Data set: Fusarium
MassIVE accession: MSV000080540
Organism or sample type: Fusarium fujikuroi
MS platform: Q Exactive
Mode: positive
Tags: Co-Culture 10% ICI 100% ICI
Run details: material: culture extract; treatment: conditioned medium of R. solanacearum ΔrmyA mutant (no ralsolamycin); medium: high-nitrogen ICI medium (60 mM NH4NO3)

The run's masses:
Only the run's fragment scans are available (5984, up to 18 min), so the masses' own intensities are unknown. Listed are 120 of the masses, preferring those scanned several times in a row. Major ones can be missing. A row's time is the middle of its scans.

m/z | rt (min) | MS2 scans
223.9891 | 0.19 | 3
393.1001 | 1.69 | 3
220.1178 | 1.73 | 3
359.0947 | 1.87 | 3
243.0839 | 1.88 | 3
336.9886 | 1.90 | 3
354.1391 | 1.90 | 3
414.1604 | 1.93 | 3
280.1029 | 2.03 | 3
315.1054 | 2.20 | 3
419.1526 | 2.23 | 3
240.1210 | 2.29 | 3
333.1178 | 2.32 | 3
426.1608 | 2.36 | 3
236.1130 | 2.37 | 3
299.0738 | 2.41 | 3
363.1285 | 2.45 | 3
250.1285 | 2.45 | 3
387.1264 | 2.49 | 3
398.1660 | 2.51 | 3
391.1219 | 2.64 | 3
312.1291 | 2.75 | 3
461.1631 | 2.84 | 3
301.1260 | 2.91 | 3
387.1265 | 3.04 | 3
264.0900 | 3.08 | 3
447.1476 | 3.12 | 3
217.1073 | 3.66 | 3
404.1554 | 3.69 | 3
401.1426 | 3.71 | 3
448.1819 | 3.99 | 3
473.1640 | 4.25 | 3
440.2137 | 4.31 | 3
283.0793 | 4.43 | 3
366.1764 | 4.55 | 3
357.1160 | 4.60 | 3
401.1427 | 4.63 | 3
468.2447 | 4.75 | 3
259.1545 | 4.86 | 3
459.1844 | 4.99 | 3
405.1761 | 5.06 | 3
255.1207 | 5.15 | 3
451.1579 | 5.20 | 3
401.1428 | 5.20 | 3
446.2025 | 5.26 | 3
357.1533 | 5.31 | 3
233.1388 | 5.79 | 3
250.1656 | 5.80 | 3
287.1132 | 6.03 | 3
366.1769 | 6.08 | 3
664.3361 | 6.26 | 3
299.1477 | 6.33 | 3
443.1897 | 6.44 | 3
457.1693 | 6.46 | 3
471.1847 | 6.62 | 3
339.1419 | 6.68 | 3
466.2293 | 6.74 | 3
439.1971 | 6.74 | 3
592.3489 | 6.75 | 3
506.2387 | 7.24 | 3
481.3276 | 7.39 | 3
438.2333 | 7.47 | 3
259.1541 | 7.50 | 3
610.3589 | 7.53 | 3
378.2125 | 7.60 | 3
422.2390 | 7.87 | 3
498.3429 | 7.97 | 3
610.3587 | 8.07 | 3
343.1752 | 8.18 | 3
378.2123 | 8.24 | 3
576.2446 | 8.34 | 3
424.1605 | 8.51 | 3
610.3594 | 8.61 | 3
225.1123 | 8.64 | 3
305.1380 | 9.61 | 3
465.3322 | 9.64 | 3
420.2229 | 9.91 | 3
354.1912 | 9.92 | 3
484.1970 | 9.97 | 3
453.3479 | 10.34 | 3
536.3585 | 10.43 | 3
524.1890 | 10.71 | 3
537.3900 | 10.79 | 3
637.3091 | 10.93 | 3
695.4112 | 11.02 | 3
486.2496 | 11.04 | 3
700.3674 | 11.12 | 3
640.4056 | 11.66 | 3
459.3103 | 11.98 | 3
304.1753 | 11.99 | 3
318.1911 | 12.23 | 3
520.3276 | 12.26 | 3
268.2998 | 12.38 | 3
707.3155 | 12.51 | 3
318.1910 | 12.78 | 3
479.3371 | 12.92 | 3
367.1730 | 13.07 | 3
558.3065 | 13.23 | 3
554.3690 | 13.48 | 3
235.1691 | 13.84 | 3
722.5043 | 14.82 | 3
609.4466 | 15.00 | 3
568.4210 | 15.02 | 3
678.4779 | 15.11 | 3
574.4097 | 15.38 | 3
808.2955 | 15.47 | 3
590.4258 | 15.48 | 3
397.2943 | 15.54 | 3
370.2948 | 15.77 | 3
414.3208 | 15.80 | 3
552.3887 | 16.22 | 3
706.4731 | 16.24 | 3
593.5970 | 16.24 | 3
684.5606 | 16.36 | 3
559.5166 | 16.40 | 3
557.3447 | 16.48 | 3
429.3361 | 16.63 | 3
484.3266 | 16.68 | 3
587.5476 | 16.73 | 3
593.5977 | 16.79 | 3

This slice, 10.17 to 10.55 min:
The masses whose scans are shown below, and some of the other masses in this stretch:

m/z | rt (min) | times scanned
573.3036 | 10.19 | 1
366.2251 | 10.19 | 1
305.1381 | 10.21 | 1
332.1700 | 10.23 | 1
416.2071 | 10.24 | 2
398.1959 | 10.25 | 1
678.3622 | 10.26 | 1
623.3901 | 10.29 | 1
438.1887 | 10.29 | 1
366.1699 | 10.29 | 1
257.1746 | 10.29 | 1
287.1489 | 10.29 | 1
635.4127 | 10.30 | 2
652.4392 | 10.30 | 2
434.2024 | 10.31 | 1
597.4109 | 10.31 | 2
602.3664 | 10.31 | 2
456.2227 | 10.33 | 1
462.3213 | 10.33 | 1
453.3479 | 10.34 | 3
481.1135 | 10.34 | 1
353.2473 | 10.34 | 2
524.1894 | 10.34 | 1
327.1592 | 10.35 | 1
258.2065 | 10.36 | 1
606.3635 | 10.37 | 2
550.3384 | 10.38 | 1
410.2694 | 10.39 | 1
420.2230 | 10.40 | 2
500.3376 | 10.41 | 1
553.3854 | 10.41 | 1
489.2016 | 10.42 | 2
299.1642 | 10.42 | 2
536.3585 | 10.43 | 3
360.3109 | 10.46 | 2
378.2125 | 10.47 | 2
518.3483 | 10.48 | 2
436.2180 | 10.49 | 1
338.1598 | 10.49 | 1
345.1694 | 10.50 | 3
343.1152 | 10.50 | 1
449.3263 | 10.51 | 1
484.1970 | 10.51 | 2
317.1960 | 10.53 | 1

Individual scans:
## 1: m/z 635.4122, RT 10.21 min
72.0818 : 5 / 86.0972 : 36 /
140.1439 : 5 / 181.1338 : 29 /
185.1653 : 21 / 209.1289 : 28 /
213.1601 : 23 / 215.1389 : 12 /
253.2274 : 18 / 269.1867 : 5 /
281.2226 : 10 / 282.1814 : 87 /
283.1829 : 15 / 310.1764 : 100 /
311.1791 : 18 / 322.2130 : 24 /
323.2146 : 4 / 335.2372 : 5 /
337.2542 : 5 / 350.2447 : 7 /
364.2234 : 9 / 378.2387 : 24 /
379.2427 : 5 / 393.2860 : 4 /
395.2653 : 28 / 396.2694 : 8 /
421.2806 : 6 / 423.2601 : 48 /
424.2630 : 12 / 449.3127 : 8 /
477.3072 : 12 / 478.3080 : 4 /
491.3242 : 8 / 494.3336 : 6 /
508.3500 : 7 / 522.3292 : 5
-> Ion C32H55N6O7+, likely [M+H]+ of C32H54N6O7; structure open. Confidence 0.93.
Peak assignments:
  72.0818 C4H10N+
  86.0972 C5H12N+
  140.1439 C9H18N+
  181.1338 C10H17N2O+
  185.1653 C10H21N2O+
  209.1289 C11H17N2O2+
  213.1601 C11H21N2O2+
  215.1389 C10H19N2O3+
  269.1867 C14H25N2O3+
  281.2226 C16H29N2O2+
  282.1814 C14H24N3O3+
  310.1764 C15H24N3O4+
  322.2130 C17H28N3O3+
  335.2372 C24H31O+
  337.2542 C24H33O+
  350.2447 C19H32N3O3+
  364.2234 C19H30N3O4+
  491.3242 C26H43N4O5+
  494.3336 C25H44N5O5+
  508.3500 C26H46N5O5+
  522.3292 C26H44N5O6+

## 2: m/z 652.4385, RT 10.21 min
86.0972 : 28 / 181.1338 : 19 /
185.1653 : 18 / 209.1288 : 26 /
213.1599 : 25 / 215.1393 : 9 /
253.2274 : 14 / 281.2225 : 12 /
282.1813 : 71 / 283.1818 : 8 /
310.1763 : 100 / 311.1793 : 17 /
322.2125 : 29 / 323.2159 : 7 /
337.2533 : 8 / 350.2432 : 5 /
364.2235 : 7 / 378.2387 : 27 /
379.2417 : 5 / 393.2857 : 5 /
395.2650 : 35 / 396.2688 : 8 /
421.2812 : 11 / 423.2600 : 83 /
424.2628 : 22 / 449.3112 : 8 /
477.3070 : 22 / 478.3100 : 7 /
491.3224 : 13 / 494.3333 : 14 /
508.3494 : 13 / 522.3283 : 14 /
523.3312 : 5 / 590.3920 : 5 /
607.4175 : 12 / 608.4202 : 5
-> Elutes with scan 1, and together they fit one molecule, C32H54N6O7, as [M+H]+ there and [M+NH4]+ here. The ion is then C32H58N7O7+.
Peak assignments:
  86.0972 C5H12N+
  181.1338 C10H17N2O+
  185.1653 C10H21N2O+
  209.1288 C11H17N2O2+
  213.1599 C11H21N2O2+
  215.1393 C10H19N2O3+
  253.2274 C15H29N2O+
  281.2225 C16H29N2O2+
  282.1813 C14H24N3O3+
  310.1763 C15H24N3O4+
  337.2533 C24H33O+
  364.2235 C19H30N3O4+
  522.3283 C26H44N5O6+
  590.3920 C31H52N5O6+ (CH6N2O lost)
  607.4175 C31H55N6O6+ (CH3NO lost)

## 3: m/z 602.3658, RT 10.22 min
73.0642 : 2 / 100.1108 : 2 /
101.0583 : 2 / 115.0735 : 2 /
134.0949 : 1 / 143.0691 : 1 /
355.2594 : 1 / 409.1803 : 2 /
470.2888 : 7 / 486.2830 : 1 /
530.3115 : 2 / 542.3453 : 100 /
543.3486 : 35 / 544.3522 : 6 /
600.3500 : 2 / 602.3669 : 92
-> Ion formula probably C32H53NNaO8+. This scan alone may not settle the call. Confidence 0.71.
Peak assignments:
  470.2888 C26H41NNaO5+
  542.3453 C30H49NNaO6+ (C2H4O2 lost)
  602.3669 precursor

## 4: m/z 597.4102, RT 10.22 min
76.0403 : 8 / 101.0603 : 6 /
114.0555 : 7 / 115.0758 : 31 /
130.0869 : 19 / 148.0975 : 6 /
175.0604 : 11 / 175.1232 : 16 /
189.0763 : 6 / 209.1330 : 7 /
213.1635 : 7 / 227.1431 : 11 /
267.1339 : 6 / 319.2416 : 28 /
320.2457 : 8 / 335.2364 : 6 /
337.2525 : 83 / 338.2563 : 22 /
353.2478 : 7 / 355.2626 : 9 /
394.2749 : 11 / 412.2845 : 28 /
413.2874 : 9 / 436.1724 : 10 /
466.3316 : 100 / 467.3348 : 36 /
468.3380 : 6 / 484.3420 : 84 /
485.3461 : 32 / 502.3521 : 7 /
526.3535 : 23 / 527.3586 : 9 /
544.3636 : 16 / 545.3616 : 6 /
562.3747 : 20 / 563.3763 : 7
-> Ion C32H57N2O8+, likely [M+NH4]+ of C32H53NO8; structure open. Confidence 0.94. Likely class: Steroids and steroid derivatives.
Peak assignments:
  76.0403 C2H6NO2+
  101.0603 C5H9O2+
  114.0555 C5H8NO2+
  115.0758 C6H11O2+
  130.0869 C6H12NO2+
  148.0975 C6H14NO3+
  175.0604 C7H11O5+
  175.1232 C11H15N2+
  189.0763 C8H13O5+
  209.1330 C16H17+
  213.1635 C16H21+
  227.1431 C16H19O+
  267.1339 C13H19N2O4+
  319.2416 C24H31+
  335.2364 C19H31N2O3+
  355.2626 C19H35N2O4+
  394.2749 C23H38O5+•
  412.2845 C23H40O6+•
  466.3316 C30H44NO3+
  484.3420 C30H46NO4+
  526.3535 C32H48NO5+
  544.3636 C32H50NO6+ (2 H2O + NH3 lost)
  545.3616 C31H49N2O6+
  562.3747 C32H52NO7+ (H2O + NH3 lost)

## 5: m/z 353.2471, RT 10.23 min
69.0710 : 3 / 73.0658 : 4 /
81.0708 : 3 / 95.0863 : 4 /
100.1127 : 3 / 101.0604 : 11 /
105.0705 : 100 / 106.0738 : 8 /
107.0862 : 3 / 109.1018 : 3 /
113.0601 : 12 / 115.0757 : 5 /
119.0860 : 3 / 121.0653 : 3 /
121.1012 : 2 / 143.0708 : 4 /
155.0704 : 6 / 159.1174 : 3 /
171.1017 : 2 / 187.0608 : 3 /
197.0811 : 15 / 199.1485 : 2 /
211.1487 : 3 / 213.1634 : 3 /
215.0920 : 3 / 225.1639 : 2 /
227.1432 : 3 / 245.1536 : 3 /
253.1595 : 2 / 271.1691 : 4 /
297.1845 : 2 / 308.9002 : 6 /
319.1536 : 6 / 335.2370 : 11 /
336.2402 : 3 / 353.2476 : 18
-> Composition C24H33O2+; not identified further. Confidence 0.98.
Peak assignments:
  73.0658 C4H9O+
  95.0863 C7H11+
  101.0604 C5H9O2+
  105.0705 C8H9+
  113.0601 C6H9O2+
  115.0757 C6H11O2+
  335.2370 C24H31O+ (H2O lost)
  353.2476 precursor

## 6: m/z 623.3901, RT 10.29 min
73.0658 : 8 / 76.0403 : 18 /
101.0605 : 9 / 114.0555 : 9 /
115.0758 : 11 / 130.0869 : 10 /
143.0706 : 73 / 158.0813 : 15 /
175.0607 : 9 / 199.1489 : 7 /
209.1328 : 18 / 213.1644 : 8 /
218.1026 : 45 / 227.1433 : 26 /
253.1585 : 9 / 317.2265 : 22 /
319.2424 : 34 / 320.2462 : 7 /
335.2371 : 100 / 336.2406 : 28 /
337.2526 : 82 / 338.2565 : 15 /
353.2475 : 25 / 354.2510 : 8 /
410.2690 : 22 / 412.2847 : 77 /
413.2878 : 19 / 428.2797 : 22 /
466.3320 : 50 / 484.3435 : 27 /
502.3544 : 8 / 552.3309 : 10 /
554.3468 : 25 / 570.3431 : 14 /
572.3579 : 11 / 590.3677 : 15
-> Ion C33H55N2O9+, likely [M+NH4]+ of C33H51NO9; structure open. Confidence 0.82.
Peak assignments:
  73.0658 C4H9O+
  76.0403 C2H6NO2+
  101.0605 C5H9O2+
  114.0555 C5H8NO2+
  115.0758 C6H11O2+
  130.0869 C6H12NO2+
  158.0813 C7H12NO3+
  175.0607 C7H11O5+
  199.1489 C15H19+
  209.1328 C16H17+
  213.1644 C16H21+
  218.1026 C9H16NO5+
  227.1433 C16H19O+
  253.1585 C18H21O+
  317.2265 C24H29+
  319.2424 C24H31+
  335.2371 C24H31O+
  337.2526 C24H33O+
  353.2475 C24H33O2+
  410.2690 C23H38O6+•
  412.2847 C26H38NO3+
  428.2797 C26H38NO4+
  466.3320 C30H44NO3+
  484.3435 C30H46NO4+
  502.3544 C30H48NO5+
  570.3431 C33H48NO7+ (2 H2O + NH3 lost)

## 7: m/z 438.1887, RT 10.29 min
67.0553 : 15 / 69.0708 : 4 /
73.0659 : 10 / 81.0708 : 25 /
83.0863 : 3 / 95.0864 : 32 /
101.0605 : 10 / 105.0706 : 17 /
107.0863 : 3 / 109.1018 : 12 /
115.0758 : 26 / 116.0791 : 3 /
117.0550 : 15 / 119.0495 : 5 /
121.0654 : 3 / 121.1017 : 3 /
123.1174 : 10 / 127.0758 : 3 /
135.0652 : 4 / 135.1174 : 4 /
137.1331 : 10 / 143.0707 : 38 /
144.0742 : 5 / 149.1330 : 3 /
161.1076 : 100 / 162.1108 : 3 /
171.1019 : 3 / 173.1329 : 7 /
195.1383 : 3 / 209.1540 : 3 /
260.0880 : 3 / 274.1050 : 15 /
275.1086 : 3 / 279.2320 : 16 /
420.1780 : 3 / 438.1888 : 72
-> Ion C23H29NNaO6+, likely [M+Na]+ of C23H29NO6; structure open. This ion alone may not settle the call. Confidence 0.82.
Peak assignments:
  67.0553 C5H7+
  69.0708 C5H9+
  73.0659 C4H9O+
  81.0708 C6H9+
  95.0864 C7H11+
  101.0605 C5H9O2+
  105.0706 C8H9+
  109.1018 C8H13+
  115.0758 C6H11O2+
  117.0550 C5H9O3+
  119.0495 C8H7O+
  123.1174 C9H15+
  135.0652 C5H11O4+
  137.1331 C10H17+
  173.1329 C13H17+
  274.1050 C13H17NNaO4+
  438.1888 precursor

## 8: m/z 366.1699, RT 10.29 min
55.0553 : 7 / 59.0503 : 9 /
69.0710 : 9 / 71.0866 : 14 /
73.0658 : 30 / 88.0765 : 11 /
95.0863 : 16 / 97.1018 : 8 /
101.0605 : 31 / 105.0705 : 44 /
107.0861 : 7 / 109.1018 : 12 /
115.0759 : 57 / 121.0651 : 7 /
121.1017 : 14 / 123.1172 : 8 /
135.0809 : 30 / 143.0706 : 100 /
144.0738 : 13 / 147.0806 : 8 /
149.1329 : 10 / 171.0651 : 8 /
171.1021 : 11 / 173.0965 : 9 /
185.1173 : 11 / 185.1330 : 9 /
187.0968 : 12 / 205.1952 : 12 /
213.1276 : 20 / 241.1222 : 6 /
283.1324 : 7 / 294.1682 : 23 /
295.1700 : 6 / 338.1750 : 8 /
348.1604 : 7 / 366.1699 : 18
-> Ion formula probably C22H24NO4+. Confidence 0.82.
Peak assignments:
  55.0553 C4H7+
  59.0503 C3H7O+
  69.0710 C5H9+
  71.0866 C5H11+
  73.0658 C4H9O+
  88.0765 C4H10NO+
  95.0863 C7H11+
  97.1018 C7H13+
  101.0605 C5H9O2+
  105.0705 C8H9+
  107.0861 C8H11+
  109.1018 C8H13+
  115.0759 C6H11O2+
  121.0651 C8H9O+
  121.1017 C9H13+
  123.1172 C9H15+
  135.0809 C9H11O+
  147.0806 C10H11O+
  149.1329 C11H17+
  171.0651 C8H11O4+
  171.1021 C9H15O3+
  173.0965 C12H13O+
  185.1173 C10H17O3+
  185.1330 C14H17+
  187.0968 C9H15O4+
  213.1276 C15H17O+
  241.1222 C16H17O2+
  283.1324 C18H19O3+ (C4H5NO lost)
  338.1750 C21H24NO3+ (CO lost)
  348.1604 C22H22NO3+ (H2O lost)
  366.1699 precursor

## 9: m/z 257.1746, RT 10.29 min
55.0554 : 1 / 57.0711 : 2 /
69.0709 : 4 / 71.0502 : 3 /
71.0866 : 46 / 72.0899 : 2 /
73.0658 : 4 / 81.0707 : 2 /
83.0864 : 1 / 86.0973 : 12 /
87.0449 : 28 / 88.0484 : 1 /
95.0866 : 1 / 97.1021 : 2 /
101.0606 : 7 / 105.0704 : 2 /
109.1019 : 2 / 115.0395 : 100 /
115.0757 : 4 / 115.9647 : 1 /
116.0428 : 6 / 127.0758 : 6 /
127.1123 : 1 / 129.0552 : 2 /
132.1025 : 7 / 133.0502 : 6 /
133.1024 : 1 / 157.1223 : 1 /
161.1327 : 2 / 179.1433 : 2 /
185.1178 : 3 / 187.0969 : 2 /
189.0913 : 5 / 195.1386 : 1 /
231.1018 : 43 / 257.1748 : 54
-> By mass alone: 115.0395 C5H7O3+, 101.0606 C5H9O2+, 87.0449 C4H7O2+, 86.0973 C5H12N+, 71.0866 C5H11+. No formula scored well. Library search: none.

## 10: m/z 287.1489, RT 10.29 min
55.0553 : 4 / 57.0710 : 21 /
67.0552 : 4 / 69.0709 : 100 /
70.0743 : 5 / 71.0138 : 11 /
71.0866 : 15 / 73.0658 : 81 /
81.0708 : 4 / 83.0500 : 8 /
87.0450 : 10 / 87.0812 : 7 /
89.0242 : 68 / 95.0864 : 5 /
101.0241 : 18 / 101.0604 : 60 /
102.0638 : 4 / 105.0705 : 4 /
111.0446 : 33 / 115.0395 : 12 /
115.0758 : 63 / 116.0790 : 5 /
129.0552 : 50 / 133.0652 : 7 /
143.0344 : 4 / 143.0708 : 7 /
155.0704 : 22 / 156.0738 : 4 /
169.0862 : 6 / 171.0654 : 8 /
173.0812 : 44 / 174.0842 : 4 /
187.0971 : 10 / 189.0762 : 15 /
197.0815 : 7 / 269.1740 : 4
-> Ion formula probably C14H23O6+. Confidence 0.82.
Peak assignments:
  57.0710 C4H9+
  69.0709 C5H9+
  71.0138 C3H3O2+
  71.0866 C5H11+
  73.0658 C4H9O+
  81.0708 C6H9+
  83.0500 C5H7O+
  87.0450 C4H7O2+
  87.0812 C5H11O+
  89.0242 C3H5O3+
  95.0864 C7H11+
  101.0241 C4H5O3+
  101.0604 C5H9O2+
  111.0446 C6H7O2+
  115.0395 C5H7O3+
  115.0758 C6H11O2+
  129.0552 C6H9O3+
  133.0652 C9H9O+
  155.0704 C8H11O3+
  169.0862 C9H13O3+
  171.0654 C8H11O4+
  173.0812 C8H13O4+
  187.0971 C9H15O4+
  189.0762 C8H13O5+ (C6H10O lost)
  197.0815 C10H13O4+ (C4H10O2 lost)

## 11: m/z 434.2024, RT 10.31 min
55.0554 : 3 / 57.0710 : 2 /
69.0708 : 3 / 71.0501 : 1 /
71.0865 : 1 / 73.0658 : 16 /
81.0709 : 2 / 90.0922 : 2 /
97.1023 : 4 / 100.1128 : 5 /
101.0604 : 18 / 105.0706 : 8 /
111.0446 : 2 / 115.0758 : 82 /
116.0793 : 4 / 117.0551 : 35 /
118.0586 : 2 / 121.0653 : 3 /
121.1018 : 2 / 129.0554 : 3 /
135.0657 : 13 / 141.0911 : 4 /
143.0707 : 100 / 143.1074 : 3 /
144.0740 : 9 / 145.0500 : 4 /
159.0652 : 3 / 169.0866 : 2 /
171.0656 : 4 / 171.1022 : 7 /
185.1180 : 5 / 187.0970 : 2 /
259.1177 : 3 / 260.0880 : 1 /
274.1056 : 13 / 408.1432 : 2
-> Ion formula probably C19H32NO10+. Confidence 0.72.
Peak assignments:
  73.0658 C4H9O+
  101.0604 C5H9O2+
  105.0706 C8H9+
  115.0758 C6H11O2+
  117.0551 C5H9O3+
  135.0657 C5H11O4+
  141.0911 C8H13O2+
  171.1022 C9H15O3+
  185.1180 C10H17O3+
  274.1056 C12H18O7+•

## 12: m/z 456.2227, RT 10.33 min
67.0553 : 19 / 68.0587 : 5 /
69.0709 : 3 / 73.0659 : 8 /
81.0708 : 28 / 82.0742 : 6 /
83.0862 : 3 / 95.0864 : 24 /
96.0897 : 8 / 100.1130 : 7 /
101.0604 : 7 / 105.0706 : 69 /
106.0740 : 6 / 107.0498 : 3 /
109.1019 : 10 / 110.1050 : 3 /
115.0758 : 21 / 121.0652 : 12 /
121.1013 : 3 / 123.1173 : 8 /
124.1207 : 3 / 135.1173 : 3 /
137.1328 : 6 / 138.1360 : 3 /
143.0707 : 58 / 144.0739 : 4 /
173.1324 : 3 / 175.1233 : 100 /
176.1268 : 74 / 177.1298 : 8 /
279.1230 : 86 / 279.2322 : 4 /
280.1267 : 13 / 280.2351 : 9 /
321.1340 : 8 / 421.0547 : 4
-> By mass alone: 137.1328 C10H17+, 123.1173 C9H15+, 109.1019 C8H13+, 105.0706 C8H9+, 101.0604 C5H9O2+, 100.1130 C6H14N+, 95.0864 C7H11+, 81.0708 C6H9+, 73.0659 C4H9O+, 67.0553 C5H7+. No formula scored well. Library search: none.

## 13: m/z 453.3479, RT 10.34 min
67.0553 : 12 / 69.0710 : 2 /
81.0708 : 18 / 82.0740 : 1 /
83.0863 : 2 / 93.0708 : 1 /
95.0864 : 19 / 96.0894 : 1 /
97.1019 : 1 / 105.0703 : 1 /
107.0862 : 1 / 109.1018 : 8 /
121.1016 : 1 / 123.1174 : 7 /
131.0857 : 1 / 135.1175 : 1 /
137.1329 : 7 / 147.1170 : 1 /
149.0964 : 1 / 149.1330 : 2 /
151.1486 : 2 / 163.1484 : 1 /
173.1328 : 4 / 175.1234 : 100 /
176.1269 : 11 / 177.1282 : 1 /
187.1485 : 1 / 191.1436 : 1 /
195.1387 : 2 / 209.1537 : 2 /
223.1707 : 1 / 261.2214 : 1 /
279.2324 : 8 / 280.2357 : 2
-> Ion formula probably C29H45N2O2+. Confidence 0.82.
Peak assignments:
  67.0553 C5H7+
  81.0708 C6H9+
  95.0864 C7H11+
  109.1018 C8H13+
  123.1174 C9H15+
  137.1329 C10H17+
  173.1328 C13H17+
  175.1234 C11H15N2+
  279.2324 C18H31O2+

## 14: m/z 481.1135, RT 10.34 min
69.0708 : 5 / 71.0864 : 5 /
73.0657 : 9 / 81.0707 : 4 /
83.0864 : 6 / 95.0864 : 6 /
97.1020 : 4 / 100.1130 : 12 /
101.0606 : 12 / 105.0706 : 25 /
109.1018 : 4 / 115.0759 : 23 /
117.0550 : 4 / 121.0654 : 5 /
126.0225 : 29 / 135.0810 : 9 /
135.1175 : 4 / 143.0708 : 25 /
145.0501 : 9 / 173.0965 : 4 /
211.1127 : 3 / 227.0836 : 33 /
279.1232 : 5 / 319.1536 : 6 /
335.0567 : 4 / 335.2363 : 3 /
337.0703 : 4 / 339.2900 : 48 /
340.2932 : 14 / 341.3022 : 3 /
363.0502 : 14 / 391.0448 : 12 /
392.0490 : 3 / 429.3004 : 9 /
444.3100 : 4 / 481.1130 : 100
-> By mass alone: 135.1175 C10H15+, 117.0550 C5H9O3+, 109.1018 C8H13+, 105.0706 C8H9+, 101.0606 C5H9O2+, 100.1130 C6H14N+, 97.1020 C7H13+, 95.0864 C7H11+, 83.0864 C6H11+, 81.0707 C6H9+, 73.0657 C4H9O+, 71.0864 C5H11+, 69.0708 C5H9+. No formula scored well. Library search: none.

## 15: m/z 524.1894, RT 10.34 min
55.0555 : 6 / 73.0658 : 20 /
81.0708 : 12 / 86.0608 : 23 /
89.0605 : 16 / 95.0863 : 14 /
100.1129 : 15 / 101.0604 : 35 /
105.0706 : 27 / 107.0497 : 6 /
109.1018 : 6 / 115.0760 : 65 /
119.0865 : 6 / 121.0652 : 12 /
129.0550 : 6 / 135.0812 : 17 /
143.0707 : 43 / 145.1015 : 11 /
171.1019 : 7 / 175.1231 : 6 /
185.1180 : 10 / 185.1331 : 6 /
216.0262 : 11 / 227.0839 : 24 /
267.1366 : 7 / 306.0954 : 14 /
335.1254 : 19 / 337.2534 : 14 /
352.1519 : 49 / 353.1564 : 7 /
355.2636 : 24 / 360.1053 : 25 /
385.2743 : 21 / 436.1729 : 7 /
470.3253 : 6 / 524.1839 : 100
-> By mass alone: 145.1015 C11H13+, 119.0865 C9H11+, 109.1018 C8H13+, 105.0706 C8H9+, 101.0604 C5H9O2+, 100.1129 C6H14N+, 95.0863 C7H11+, 89.0605 C4H9O2+, 86.0608 C4H8NO+, 81.0708 C6H9+, 73.0658 C4H9O+, 55.0555 C4H7+. No formula scored well. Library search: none.

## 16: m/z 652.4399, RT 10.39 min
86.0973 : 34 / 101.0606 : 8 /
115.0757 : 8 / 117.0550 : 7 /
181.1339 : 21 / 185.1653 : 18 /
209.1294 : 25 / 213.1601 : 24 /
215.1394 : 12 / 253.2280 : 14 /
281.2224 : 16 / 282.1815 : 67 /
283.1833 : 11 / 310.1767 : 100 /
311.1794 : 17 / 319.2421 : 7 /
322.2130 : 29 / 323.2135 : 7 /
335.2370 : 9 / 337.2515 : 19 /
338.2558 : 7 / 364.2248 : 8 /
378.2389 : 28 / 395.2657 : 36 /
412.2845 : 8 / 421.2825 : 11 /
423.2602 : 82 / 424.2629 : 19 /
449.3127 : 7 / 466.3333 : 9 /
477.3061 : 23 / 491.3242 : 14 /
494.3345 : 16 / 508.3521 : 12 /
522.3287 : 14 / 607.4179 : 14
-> Appears at about the same time as scan 1, and the two masses fit one molecule, C32H54N6O7, as [M+H]+ there and [M+NH4]+ here. So this ion is probably C32H58N7O7+.
Peak assignments:
  86.0973 C5H12N+
  101.0606 C5H9O2+
  115.0757 C6H11O2+
  117.0550 C5H9O3+
  181.1339 C10H17N2O+
  185.1653 C10H21N2O+
  209.1294 C11H17N2O2+
  213.1601 C11H21N2O2+
  215.1394 C10H19N2O3+
  253.2280 C15H29N2O+
  281.2224 C16H29N2O2+
  282.1815 C14H24N3O3+
  319.2421 C24H31+
  322.2130 C17H28N3O3+
  337.2515 C19H33N2O3+
  364.2248 C19H30N3O4+
  395.2657 C20H35N4O4+
  421.2825 C22H37N4O4+
  491.3242 C26H43N4O5+
  508.3521 C26H46N5O5+
  522.3287 C26H44N5O6+
  607.4179 C31H55N6O6+ (CH3NO lost)

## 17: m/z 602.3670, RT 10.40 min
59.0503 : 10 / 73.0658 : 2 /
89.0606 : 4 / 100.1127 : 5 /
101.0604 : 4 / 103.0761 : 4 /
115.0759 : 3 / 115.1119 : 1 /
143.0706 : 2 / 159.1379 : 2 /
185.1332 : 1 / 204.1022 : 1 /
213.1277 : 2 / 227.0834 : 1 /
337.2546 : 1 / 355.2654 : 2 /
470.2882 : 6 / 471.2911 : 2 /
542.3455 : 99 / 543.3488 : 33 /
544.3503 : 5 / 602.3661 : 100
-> Elutes with scan 4, and together they fit one molecule, C32H53NO8, as [M+NH4]+ there and [M+Na]+ here. The ion is then C32H53NNaO8+.
Peak assignments:
  59.0503 C3H7O+
  100.1127 C6H14N+
  103.0761 C5H11O2+
  470.2882 C26H41NNaO5+
  542.3455 C30H49NNaO6+ (C2H4O2 lost)
  602.3661 precursor

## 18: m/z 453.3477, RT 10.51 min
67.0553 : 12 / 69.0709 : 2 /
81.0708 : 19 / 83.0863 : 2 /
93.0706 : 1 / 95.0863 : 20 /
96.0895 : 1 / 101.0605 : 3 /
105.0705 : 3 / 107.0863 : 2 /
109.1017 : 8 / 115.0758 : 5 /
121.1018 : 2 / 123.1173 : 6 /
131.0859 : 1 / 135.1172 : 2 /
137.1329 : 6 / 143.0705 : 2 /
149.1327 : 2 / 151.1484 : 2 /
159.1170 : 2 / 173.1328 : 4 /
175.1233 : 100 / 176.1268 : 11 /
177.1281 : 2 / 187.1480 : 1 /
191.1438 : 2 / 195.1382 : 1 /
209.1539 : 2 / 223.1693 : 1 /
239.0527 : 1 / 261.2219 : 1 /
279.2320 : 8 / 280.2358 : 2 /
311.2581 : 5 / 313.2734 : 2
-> Ion formula probably C29H45N2O2+. Confidence 0.82.
Peak assignments:
  67.0553 C5H7+
  81.0708 C6H9+
  95.0863 C7H11+
  109.1017 C8H13+
  115.0758 C6H11O2+
  123.1173 C9H15+
  137.1329 C10H17+
  175.1233 C11H15N2+
  279.2320 C18H31O2+

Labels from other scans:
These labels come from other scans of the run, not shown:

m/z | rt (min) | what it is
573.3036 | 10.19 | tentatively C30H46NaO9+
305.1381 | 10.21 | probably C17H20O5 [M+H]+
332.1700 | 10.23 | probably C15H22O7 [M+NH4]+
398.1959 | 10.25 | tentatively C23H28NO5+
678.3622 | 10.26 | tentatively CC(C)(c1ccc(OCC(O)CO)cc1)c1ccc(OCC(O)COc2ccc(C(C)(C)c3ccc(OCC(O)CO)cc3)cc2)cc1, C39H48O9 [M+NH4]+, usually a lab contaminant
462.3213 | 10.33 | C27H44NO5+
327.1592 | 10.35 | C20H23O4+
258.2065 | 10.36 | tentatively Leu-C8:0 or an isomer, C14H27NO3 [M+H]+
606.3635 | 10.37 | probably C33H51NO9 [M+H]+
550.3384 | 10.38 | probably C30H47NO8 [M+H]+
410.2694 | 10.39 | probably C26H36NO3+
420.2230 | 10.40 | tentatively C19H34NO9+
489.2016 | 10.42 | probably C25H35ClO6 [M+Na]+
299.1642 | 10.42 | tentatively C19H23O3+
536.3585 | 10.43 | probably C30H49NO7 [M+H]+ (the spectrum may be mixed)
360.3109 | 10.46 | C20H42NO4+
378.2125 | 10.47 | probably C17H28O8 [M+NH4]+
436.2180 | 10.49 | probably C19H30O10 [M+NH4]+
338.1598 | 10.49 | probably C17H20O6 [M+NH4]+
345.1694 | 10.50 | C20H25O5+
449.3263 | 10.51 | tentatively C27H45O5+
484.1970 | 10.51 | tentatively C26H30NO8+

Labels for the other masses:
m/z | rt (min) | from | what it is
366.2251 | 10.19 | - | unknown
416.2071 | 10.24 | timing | probably [M+H]+ of the molecule that gives 438.1887 (C23H29NO6)
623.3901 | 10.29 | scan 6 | probably C33H51NO9 [M+NH4]+
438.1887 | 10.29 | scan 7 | probably C23H29NO6 [M+Na]+
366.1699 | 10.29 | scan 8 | tentatively C22H24NO4+
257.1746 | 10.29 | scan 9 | unknown
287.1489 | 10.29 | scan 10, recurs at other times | tentatively C14H23O6+ (perhaps background, or a peak's tail)
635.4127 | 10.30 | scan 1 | probably C32H54N6O7 [M+H]+
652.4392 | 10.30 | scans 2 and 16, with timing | probably [M+NH4]+ of the molecule that gives 635.4127 (C32H54N6O7)
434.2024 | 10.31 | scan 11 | tentatively C19H32NO10+
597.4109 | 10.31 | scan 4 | probably C32H53NO8 [M+NH4]+
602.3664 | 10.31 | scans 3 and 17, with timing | probably [M+Na]+ of the molecule that gives 597.4109 (C32H53NO8)
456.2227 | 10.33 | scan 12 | unknown
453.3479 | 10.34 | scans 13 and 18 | tentatively C29H45N2O2+
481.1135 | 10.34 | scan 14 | unknown
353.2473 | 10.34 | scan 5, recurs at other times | C24H33O2+ (perhaps background, or a peak's tail)
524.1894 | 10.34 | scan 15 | unknown
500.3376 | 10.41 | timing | probably [M+H-2H2O]+ of the molecule that gives 536.3585 (C30H49NO7)
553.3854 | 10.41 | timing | probably [M+NH4]+ of the molecule that gives 536.3585 (C30H49NO7)
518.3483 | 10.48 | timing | probably [M+H-H2O]+ of the molecule that gives 536.3585 (C30H49NO7)
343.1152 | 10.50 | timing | probably [M+Na]+ of the molecule that gives 338.1598 (C17H20O6)
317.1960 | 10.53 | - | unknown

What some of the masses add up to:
- At 10.29 min, 2 masses probably come from one molecule, C23H29NO6: 438.1887 [M+Na]+ and 416.2071 [M+H]+.
- At 10.30 min, 2 masses probably come from one molecule, C32H54N6O7: 635.4127 [M+H]+ and 652.4392 [M+NH4]+.
- At 10.31 min, 2 masses probably come from one molecule, C32H53NO8: 597.4109 [M+NH4]+ and 602.3664 [M+Na]+.
- At 10.43 min, 4 masses probably come from one molecule, C30H49NO7: 536.3585 [M+H]+, 553.3854 [M+NH4]+, 518.3483 [M+H-H2O]+ and 500.3376 [M+H-2H2O]+.
- At 10.49 min, 2 masses probably come from one molecule, C17H20O6: 338.1598 [M+NH4]+ and 343.1152 [M+Na]+.